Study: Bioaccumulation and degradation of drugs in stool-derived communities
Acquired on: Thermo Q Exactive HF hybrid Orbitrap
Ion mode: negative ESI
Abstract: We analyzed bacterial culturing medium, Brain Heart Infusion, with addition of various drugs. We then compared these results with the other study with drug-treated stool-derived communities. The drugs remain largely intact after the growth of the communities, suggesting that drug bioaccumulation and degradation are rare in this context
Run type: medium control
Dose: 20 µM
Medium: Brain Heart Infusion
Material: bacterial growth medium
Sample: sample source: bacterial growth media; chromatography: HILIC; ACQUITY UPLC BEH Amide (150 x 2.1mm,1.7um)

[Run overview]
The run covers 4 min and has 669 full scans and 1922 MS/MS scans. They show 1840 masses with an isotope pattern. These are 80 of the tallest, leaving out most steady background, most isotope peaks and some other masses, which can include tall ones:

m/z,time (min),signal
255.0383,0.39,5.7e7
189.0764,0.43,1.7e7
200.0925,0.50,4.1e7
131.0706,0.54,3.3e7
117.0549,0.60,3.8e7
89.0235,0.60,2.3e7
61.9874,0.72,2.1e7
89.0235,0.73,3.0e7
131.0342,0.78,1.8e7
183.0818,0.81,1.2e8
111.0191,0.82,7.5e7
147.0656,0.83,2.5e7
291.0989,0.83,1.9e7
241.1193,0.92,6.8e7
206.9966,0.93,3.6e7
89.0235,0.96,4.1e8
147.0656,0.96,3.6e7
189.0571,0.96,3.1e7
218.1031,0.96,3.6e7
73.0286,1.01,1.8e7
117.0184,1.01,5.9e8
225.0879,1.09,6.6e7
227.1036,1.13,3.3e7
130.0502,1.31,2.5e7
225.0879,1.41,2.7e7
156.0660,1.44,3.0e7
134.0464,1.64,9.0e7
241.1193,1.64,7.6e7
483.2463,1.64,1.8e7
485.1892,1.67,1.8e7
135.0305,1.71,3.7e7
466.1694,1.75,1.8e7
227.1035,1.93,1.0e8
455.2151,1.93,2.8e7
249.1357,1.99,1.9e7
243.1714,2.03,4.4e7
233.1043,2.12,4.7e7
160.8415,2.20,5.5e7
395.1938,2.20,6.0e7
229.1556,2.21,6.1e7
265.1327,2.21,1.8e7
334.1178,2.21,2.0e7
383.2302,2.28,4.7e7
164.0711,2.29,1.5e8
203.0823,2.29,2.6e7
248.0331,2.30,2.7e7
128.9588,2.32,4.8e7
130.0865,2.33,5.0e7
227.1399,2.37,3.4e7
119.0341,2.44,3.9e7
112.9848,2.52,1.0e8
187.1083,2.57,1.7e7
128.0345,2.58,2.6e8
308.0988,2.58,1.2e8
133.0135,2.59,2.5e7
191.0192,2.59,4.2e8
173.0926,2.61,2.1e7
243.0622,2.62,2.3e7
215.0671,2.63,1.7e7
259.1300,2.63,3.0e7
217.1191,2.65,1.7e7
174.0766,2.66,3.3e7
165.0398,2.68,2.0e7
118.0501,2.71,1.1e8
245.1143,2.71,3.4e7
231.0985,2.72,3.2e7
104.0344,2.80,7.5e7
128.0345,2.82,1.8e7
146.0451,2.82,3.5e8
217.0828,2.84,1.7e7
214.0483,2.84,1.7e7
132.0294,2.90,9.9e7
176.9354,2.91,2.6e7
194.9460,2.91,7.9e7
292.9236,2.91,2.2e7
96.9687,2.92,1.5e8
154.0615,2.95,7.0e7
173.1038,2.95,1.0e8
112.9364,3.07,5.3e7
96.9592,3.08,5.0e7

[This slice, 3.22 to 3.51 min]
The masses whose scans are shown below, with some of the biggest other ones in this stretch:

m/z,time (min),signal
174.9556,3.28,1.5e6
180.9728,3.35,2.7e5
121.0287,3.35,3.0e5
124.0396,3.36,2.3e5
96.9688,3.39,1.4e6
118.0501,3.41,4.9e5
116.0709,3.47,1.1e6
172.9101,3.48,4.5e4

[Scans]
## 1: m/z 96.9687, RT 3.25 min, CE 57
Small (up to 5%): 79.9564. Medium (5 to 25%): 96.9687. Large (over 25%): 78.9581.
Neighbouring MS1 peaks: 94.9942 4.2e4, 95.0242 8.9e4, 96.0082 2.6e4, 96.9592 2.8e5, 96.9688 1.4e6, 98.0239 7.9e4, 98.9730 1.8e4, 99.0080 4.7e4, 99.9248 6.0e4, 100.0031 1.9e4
Ion formula probably CH2ClO3-. This scan alone may not settle the call. (p = 0.79).
Annotated peaks:
- m/z 78.9581 CClO2-
- m/z 96.9687 CH2ClO3- precursor

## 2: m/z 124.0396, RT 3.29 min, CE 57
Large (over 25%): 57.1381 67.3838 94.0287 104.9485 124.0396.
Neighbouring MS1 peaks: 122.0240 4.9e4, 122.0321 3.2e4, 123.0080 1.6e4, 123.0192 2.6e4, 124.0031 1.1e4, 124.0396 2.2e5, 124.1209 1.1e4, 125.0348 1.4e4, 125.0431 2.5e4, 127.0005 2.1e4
Ion formula C6H6NO2-; adduct and structure open. This scan alone may not settle the call. Much of the strong signal is not assigned to this ion.

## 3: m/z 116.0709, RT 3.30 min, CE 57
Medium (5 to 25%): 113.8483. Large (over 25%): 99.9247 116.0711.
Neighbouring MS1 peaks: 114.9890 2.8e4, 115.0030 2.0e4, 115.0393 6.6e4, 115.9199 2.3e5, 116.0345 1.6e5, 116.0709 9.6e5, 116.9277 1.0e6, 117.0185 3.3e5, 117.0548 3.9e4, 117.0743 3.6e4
Ion formula C5H10NO2-; adduct and structure open. This scan alone may not settle the call.

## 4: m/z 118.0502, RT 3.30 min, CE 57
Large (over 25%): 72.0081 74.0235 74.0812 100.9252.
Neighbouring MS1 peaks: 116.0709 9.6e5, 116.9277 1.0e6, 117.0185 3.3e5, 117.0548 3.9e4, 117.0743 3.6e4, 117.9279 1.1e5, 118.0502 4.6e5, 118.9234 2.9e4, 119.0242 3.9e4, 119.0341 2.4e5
Ion formula C4H8NO3-; adduct and structure open.

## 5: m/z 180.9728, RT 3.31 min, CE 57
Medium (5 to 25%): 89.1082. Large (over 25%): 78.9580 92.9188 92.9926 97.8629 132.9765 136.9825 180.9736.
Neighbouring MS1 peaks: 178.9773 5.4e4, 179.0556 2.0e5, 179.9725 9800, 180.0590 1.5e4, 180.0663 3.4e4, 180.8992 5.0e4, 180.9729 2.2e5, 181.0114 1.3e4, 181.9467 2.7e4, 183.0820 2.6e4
Reads as inorganic or metal-containing ion. This scan alone may not settle the call. (p = 0.78)

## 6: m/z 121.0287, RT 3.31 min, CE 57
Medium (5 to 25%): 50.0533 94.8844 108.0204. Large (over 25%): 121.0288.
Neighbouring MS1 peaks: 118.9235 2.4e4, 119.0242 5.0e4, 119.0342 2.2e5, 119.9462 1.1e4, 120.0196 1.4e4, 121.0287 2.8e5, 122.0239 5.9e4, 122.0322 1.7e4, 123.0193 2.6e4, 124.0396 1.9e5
Ion formula probably C7H5O2-.

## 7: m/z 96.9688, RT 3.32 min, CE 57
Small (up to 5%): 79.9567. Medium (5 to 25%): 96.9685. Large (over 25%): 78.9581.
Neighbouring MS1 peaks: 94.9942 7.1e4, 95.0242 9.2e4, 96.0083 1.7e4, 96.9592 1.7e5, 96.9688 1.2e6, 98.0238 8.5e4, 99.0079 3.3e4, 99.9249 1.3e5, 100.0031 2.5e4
Ion formula probably CH2ClO3-. This scan alone may not settle the call. (p = 0.79).
Annotated peaks:
- m/z 78.9581 CClO2-
- m/z 96.9685 CH2ClO3- precursor

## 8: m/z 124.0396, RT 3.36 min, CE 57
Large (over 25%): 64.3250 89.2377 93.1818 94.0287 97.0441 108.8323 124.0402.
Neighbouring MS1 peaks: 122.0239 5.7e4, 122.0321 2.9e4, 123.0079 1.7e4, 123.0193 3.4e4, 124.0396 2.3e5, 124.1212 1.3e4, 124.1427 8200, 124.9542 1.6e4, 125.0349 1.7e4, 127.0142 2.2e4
Ion formula C6H6NO2-; adduct and structure open. This scan alone may not settle the call. Much of the strong signal is not assigned to this ion.

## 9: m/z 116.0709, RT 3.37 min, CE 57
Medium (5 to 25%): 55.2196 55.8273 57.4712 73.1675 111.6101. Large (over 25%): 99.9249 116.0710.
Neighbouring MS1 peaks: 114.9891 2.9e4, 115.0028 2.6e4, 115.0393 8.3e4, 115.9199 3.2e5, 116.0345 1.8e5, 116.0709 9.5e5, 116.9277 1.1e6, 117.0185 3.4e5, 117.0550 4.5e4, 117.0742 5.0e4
Ion formula C5H10NO2-; adduct and structure open. This scan alone may not settle the call.

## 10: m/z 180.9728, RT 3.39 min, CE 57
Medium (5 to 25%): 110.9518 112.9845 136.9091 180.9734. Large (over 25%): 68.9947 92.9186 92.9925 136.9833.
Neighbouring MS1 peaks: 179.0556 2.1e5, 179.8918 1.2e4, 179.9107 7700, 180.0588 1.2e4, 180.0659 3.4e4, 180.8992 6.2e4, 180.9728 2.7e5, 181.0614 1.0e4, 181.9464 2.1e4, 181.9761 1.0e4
Reads as inorganic or metal-containing ion. (p = 0.80)

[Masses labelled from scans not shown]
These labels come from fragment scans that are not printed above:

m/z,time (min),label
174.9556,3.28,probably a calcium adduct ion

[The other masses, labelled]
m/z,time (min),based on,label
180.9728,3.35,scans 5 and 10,probably an inorganic or metal-containing ion
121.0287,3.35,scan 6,tentatively C7H5O2-
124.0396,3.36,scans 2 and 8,probably C6H6NO2- (the spectrum may be mixed)
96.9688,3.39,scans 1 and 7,tentatively CH2ClO3-
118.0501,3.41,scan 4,probably C4H8NO3-
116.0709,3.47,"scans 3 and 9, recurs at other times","probably C5H10NO2- (perhaps background, or a peak's tail)"
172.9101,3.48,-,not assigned